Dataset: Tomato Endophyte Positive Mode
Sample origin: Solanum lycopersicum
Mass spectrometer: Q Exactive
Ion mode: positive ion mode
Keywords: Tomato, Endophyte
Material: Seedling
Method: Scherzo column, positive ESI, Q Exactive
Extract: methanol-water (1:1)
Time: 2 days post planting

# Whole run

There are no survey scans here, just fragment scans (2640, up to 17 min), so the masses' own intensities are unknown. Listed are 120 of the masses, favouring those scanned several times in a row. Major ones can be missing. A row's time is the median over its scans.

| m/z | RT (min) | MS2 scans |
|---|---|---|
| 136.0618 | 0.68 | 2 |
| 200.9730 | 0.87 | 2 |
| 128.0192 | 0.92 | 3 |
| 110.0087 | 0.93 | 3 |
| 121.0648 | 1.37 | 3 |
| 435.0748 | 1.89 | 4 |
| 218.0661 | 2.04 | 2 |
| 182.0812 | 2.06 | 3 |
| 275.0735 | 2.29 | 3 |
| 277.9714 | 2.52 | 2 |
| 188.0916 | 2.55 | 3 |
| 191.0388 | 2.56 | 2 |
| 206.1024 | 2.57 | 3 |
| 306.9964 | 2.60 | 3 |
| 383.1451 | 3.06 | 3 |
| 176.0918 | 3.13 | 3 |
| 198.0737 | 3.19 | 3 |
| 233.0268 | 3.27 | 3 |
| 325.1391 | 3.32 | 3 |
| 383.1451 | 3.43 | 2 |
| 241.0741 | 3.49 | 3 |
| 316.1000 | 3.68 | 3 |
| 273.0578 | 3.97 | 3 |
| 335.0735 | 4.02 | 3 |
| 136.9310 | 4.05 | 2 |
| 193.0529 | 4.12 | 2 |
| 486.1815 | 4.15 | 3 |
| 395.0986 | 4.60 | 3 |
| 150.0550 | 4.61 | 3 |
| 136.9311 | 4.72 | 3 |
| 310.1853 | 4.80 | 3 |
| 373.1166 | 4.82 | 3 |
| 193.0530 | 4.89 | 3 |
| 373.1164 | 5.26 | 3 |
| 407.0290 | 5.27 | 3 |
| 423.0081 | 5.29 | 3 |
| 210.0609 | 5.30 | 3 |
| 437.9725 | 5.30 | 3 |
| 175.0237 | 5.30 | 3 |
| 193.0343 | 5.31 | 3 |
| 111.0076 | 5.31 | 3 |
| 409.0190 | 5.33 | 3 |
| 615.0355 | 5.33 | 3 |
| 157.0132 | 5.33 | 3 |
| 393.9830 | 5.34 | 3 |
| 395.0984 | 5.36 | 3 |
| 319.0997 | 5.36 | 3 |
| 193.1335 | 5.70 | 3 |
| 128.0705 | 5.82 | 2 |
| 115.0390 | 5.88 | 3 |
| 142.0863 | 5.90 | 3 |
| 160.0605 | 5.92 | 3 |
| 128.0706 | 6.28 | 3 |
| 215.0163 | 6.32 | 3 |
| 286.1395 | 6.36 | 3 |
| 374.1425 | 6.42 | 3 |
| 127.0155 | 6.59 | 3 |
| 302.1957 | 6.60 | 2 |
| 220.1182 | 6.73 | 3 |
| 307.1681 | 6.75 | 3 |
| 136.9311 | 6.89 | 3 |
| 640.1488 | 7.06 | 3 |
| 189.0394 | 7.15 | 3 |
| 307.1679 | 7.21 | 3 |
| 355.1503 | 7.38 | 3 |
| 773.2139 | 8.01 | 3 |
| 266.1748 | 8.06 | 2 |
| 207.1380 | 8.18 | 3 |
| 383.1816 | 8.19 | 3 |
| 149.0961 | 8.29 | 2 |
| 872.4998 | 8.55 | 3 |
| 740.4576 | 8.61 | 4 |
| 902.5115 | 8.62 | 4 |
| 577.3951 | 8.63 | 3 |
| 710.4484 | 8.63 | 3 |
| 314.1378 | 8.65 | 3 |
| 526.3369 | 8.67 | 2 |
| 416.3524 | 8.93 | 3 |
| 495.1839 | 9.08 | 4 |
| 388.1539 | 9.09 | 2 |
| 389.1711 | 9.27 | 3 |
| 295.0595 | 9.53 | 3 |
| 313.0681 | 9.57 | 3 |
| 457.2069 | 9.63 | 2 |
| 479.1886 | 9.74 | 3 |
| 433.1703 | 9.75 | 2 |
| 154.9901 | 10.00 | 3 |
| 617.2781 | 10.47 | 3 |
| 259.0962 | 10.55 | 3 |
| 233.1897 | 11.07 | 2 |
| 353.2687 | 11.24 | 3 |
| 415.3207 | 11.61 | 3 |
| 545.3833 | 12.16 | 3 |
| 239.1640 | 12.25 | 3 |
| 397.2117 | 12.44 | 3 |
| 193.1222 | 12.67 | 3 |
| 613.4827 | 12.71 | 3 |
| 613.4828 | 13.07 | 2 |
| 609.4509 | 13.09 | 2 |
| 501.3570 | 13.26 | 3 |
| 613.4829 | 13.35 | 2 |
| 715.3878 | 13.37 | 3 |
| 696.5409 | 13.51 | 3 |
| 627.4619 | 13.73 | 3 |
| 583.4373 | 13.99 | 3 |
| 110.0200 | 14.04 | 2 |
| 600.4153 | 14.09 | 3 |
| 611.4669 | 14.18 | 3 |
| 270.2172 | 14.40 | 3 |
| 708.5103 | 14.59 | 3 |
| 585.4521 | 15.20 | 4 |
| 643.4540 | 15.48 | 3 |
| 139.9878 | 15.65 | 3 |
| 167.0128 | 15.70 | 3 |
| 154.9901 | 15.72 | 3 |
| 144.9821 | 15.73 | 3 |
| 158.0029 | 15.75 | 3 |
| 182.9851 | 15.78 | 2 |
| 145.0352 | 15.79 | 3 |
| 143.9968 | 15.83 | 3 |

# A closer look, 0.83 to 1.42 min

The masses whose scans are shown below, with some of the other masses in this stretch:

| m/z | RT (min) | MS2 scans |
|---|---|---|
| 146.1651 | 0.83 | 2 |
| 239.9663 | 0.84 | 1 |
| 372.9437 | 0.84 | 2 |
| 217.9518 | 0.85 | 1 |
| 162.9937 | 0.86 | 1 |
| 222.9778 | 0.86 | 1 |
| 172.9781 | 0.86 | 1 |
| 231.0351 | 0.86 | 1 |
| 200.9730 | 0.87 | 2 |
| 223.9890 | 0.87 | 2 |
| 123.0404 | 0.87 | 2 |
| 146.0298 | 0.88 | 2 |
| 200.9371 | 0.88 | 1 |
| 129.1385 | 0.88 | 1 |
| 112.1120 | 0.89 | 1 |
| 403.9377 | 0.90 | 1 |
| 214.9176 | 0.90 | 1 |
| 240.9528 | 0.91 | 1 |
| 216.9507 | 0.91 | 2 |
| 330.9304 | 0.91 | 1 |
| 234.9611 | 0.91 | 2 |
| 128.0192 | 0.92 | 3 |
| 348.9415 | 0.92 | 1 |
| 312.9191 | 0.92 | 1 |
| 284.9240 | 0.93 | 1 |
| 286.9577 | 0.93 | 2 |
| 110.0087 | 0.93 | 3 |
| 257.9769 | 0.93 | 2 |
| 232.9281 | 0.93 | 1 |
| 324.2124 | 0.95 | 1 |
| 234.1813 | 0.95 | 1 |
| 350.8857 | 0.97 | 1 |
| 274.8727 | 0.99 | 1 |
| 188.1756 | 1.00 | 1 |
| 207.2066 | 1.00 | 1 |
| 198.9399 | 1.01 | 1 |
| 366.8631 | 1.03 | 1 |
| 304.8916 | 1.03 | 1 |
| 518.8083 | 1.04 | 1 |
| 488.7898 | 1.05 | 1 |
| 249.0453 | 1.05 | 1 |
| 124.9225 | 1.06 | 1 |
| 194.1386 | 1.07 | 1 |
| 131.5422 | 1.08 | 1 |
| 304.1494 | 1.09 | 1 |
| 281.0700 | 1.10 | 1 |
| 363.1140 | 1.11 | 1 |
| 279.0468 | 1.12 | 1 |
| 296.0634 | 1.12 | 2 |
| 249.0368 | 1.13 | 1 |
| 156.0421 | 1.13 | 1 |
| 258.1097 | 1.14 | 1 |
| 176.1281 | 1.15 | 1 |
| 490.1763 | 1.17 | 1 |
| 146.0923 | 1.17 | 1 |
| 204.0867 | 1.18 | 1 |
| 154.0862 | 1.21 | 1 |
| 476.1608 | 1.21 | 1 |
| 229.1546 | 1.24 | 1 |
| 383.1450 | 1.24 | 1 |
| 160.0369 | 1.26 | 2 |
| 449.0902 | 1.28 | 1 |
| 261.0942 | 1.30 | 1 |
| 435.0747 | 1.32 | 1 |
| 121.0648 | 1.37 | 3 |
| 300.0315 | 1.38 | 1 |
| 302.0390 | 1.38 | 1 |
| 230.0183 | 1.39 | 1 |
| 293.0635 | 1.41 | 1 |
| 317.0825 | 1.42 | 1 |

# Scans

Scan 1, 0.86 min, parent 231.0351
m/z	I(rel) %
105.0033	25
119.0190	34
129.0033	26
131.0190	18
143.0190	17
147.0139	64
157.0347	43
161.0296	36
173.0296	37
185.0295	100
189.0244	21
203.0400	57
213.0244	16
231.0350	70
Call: Losses from the precursor: CO to 203.0400, C2H2O to 189.0244, CH2O2 to 185.0295, C2H2O3 to 157.0347. Formula: undetermined. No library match.

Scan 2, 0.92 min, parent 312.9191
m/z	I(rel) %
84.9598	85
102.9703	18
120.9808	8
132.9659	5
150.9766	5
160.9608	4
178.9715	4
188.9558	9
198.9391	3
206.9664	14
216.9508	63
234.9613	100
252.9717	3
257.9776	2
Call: Likely inorganic or metal-containing ion.

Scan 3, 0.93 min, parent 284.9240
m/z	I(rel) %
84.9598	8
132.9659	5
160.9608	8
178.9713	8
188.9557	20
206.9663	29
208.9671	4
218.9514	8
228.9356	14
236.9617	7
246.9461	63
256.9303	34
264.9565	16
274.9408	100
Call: Likely inorganic or metal-containing ion.

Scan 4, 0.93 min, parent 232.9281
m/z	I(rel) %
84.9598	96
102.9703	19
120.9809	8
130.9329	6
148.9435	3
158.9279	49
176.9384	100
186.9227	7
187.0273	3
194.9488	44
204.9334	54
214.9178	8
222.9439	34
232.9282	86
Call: Likely inorganic or metal-containing ion.

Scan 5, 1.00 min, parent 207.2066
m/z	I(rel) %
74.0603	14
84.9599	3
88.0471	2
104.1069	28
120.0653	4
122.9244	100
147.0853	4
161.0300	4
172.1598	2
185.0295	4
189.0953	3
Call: By mass alone: 104.1069 C5H14NO+. Possible markers: 104.1069 (choline). Formula: undetermined. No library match.

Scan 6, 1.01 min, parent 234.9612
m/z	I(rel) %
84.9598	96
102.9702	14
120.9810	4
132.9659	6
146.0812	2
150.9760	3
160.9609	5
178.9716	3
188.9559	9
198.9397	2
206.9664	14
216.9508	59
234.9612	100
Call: Likely inorganic or metal-containing ion.

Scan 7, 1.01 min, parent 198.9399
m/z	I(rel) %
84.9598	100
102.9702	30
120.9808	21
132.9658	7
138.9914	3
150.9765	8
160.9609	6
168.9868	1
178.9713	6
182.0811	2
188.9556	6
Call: Likely inorganic or metal-containing ion.

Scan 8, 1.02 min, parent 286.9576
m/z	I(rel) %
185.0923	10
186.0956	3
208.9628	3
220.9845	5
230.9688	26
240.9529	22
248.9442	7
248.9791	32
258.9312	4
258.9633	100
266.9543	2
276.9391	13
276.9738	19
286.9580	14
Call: Likely inorganic or metal-containing ion.

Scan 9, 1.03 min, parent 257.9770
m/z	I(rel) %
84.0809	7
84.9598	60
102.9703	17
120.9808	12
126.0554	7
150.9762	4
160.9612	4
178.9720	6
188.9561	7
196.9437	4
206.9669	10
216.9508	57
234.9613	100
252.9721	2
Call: Likely inorganic or metal-containing ion.

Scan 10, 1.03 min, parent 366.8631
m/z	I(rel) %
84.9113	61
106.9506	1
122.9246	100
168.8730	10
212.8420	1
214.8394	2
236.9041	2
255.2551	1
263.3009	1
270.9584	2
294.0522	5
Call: Likely inorganic or metal-containing ion.

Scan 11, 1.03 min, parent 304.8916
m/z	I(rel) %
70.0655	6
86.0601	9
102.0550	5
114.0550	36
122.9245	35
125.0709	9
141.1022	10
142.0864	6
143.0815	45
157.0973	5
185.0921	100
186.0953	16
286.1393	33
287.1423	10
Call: Likely inorganic or metal-containing ion. This scan alone may not settle the call.

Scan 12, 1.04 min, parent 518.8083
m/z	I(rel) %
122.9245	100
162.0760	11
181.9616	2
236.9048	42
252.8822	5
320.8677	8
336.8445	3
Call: Likely inorganic or metal-containing ion.

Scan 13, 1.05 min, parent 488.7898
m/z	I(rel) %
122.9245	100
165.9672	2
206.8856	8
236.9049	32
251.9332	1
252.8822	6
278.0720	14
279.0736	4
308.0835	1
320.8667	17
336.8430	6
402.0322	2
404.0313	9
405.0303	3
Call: Likely inorganic or metal-containing ion.

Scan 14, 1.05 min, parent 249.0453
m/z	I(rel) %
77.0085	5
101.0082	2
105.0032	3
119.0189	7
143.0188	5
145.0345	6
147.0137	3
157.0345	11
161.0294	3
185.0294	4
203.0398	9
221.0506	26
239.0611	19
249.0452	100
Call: Losses from the precursor: CO to 221.0506, CH2O2 to 203.0398, CH2O2 + H2O to 185.0294. Formula: undetermined. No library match.

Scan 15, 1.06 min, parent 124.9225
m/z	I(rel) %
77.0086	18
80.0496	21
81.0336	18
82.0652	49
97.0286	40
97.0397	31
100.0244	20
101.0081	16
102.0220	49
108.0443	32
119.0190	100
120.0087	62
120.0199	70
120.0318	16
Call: Formula: undetermined. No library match.

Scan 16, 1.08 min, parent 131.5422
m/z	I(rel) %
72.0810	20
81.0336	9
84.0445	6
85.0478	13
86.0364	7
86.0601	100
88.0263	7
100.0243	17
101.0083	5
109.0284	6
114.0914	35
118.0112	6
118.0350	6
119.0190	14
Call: Formula: undetermined. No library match.

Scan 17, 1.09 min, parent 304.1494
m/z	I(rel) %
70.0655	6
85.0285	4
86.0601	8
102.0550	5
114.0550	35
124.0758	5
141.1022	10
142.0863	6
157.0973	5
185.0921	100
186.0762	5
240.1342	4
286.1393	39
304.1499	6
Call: Likely Nicotianamine, NC(CCNC(CCN1CCC1C(=O)O)C(=O)O)C(=O)O (C12H21N3O6, [M+H]+). Likely class: Carboxylic acids and derivatives.
Peak formulas, by exact mass: 70.0655 C4H8N+ | 85.0285 C4H5O2+ | 86.0601 C4H8NO+ | 102.0550 C4H8NO2+ | 114.0550 C5H8NO2+ | 124.0758 C7H10NO+ | 141.1022 C7H13N2O+ | 142.0863 C7H12NO2+ | 157.0973 C7H13N2O2+ | 185.0921 C8H13N2O3+ | 186.0762 C8H12NO4+ | 240.1342 C11H18N3O3+ loss of CH2O2 + H2O | 286.1393 C12H20N3O5+ loss of H2O | 304.1499 precursor
Ranked candidates for C12H21N3O6 [M+H]+: 0.75 Nicotianamine, NC(CCNC(CCN1CCC1C(=O)O)C(=O)O)C(=O)O | 0.25 not listed

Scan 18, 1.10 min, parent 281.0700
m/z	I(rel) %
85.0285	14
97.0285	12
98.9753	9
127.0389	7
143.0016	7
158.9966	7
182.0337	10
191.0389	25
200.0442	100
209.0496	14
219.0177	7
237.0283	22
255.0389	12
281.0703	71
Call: Reads as calcium adduct ion (CaC9H20NO4Cl+).

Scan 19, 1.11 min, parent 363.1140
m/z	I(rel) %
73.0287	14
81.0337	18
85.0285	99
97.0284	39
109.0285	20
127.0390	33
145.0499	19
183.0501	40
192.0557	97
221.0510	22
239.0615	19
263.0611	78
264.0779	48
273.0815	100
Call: Losses from the precursor: C6H12O6 to 183.0501. By mass alone: 127.0390 C6H7O3+, 109.0285 C6H5O2+, 97.0284 C5H5O2+, 85.0285 C4H5O2+, 81.0337 C5H5O+, 73.0287 C3H5O2+. Ranked ion formulas (unconfirmed): C14H24N2O5PS+, score 0.13. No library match.

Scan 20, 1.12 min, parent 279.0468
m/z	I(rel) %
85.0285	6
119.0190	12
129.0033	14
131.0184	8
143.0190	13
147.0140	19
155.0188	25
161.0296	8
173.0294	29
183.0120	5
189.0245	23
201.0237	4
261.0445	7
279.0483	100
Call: Tentative composition C11H12NaO7+. Another ion of the same compound would help confirm this.

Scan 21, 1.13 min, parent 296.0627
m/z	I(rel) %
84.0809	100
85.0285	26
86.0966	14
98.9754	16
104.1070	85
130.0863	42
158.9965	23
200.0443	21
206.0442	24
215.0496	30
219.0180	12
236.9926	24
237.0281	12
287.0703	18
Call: By mass alone: 130.0863 C6H12NO2+, 104.1070 C5H14NO+, 86.0966 C5H12N+, 85.0285 C4H5O2+, 84.0809 C5H10N+. Possible markers: 104.1070 (choline), 84.0809 (lysine or pipecolate immonium). Formula: undetermined. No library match.

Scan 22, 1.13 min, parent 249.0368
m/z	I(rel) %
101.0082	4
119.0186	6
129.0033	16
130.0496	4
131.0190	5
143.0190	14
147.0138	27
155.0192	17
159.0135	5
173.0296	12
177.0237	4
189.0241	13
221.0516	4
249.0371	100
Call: Tentative composition C10H10NaO6+. Another ion of the same compound would help confirm this.

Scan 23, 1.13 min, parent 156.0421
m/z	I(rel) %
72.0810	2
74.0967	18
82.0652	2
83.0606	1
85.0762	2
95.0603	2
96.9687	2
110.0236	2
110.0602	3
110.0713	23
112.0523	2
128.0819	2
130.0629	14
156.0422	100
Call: By mass alone: 110.0236 C5H4NO2+, 72.0810 C4H10N+. Formula: undetermined. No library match.

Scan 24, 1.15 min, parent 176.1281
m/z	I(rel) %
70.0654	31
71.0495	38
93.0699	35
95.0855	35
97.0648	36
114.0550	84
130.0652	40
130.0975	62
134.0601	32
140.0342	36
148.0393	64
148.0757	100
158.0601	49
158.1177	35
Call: Tentative composition C8H18NO3+.
Peak formulas, by exact mass: 70.0654 C4H8N+ | 71.0495 C4H7O+ | 93.0699 C7H9+ | 95.0855 C7H11+ | 97.0648 C6H9O+ | 114.0550 C5H8NO2+ | 158.1177 C8H16NO2+ loss of H2O

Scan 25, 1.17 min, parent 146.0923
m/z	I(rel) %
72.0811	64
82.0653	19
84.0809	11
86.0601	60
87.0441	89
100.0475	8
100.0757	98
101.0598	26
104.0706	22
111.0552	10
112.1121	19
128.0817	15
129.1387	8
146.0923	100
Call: C5H12N3O2+; most likely C5H11N3O2 as [M+H]+. No structure assigned.
Peak formulas, by exact mass: 72.0811 C4H10N+ loss of CH2N2O2 | 86.0601 C4H8NO+ loss of CH4N2O | 87.0441 C4H7O2+ loss of CH5N3 | 104.0706 C4H10NO2+ loss of CH2N2 | 111.0552 C5H7N2O+ loss of H2O + NH3 | 128.0817 C5H10N3O+ loss of H2O | 146.0923 precursor
Ranked candidates for C5H11N3O2 [M+H]+: 0.12 4-guanidinobutanoic acid, NC(N)=NCCCC(=O)O | 0.88 not listed

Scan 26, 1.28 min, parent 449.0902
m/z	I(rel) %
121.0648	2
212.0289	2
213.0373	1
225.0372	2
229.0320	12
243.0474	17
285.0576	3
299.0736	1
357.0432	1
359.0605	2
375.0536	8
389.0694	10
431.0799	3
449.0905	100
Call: Tentative composition C15H22NaO14+.
Peak formulas, by exact mass: 121.0648 C8H9O+ | 213.0373 C7H10NaO6+ | 225.0372 C8H10NaO6+ | 229.0320 C7H10NaO7+ | 243.0474 C8H12NaO7+ | 285.0576 C10H14NaO8+ | 299.0736 C11H16NaO8+ | 357.0432 C12H14NaO11+ loss of C3H8O3 | 359.0605 C14H15O11+ | 375.0536 C12H16NaO12+ loss of C3H6O2 | 389.0694 C13H18NaO12+ loss of C2H4O2 | 431.0799 C15H20NaO13+ loss of H2O | 449.0905 precursor

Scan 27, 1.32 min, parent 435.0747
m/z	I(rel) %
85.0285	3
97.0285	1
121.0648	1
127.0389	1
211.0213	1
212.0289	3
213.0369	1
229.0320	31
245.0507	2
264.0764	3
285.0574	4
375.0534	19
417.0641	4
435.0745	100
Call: Tentative composition C14H20NaO14+.
Peak formulas, by exact mass: 85.0285 C4H5O2+ | 97.0285 C5H5O2+ | 121.0648 C8H9O+ | 127.0389 C6H7O3+ | 229.0320 C7H10NaO7+ | 245.0507 C6H13O10+ | 285.0574 C10H14NaO8+ | 375.0534 C12H16NaO12+ loss of C2H4O2 | 417.0641 C14H18NaO13+ loss of H2O | 435.0745 precursor

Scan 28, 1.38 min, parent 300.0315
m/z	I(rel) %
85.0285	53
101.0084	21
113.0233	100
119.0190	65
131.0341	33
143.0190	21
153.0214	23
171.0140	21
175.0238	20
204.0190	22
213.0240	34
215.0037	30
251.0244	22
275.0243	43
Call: By mass alone: 131.0341 C5H7O4+, 113.0233 C5H5O3+, 85.0285 C4H5O2+. Formula: undetermined. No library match.

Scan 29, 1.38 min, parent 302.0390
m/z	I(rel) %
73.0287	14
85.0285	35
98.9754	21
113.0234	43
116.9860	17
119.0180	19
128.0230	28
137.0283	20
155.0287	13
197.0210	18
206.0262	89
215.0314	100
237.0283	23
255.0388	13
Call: By mass alone: 113.0234 C5H5O3+, 85.0285 C4H5O2+, 73.0287 C3H5O2+. Formula: undetermined. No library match.

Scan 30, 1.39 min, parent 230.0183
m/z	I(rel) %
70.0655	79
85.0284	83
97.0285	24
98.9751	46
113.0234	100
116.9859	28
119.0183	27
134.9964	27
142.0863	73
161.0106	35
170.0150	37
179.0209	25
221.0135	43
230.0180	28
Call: Ranked ion formulas (unconfirmed): C6H10NNaO5P+, score 0.10. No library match.

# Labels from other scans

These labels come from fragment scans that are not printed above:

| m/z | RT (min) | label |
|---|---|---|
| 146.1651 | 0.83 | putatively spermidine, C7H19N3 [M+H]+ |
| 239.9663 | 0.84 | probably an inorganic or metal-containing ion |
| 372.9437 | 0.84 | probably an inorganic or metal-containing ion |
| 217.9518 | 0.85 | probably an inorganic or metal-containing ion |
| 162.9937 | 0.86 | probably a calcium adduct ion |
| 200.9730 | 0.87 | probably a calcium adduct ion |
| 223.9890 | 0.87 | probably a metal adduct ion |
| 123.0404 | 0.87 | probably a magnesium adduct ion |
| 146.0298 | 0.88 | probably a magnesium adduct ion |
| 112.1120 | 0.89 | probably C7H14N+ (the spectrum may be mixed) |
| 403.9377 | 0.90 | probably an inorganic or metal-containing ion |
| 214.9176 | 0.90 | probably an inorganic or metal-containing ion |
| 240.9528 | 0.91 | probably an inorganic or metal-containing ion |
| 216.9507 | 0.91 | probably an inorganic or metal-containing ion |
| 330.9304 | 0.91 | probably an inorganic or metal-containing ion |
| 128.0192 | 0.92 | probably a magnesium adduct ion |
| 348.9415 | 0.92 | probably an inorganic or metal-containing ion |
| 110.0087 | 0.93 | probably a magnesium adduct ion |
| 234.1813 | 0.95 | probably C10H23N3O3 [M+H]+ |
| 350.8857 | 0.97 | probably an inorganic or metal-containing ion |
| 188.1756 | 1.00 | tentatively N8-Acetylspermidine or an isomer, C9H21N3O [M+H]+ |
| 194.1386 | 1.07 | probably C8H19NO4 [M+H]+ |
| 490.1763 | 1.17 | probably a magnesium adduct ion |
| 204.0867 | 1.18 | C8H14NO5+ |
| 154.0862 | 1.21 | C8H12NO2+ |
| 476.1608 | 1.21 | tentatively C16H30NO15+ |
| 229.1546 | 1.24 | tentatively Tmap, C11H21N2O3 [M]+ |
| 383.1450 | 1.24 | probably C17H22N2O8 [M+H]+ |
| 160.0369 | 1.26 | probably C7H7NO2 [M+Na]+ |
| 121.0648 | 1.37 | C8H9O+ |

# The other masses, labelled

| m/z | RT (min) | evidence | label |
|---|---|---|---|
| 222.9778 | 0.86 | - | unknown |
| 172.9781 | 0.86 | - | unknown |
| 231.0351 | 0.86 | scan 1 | unknown |
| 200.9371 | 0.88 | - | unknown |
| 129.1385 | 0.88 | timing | probably [M+H-NH3]+ of the molecule that gives 146.1651 (putatively spermidine) |
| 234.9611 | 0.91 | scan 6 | probably an inorganic or metal-containing ion |
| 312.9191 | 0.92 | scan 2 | probably an inorganic or metal-containing ion |
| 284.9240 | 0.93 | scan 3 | probably an inorganic or metal-containing ion |
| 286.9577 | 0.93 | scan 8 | probably an inorganic or metal-containing ion |
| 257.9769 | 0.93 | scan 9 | probably an inorganic or metal-containing ion |
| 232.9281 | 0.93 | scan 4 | probably an inorganic or metal-containing ion |
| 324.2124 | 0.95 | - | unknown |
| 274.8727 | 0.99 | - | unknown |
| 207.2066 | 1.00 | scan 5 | unknown |
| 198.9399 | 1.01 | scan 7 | probably an inorganic or metal-containing ion |
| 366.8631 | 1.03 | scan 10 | probably an inorganic or metal-containing ion |
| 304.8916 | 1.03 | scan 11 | probably an inorganic or metal-containing ion |
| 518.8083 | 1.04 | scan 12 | probably an inorganic or metal-containing ion |
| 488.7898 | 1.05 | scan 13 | probably an inorganic or metal-containing ion |
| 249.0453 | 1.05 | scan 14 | unknown |
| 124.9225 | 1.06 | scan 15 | unknown |
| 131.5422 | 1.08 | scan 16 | unknown |
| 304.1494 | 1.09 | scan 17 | likely Nicotianamine, C12H21N3O6 [M+H]+ |
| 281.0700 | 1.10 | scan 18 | probably a calcium adduct ion |
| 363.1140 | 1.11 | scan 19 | unknown |
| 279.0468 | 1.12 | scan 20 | tentatively C11H12NaO7+ |
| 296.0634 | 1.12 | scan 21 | unknown |
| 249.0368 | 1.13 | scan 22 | tentatively C10H10NaO6+ |
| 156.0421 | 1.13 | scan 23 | unknown |
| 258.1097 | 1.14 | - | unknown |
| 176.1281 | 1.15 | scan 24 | tentatively C8H18NO3+ |
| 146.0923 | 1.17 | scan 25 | probably C5H11N3O2 [M+H]+ |
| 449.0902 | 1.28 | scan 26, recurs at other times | tentatively C15H22NaO14+ (perhaps background, or a peak's tail) |
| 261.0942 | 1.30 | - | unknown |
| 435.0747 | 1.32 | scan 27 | tentatively C14H20NaO14+ |
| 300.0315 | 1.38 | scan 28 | unknown |
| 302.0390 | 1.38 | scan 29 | unknown |
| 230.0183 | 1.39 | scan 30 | unknown |
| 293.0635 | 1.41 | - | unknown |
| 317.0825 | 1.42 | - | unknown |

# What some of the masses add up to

- At 0.83 min, 2 masses probably come from one molecule, putatively spermidine (C7H19N3): 146.1651 [M+H]+ and 129.1385 [M+H-NH3]+.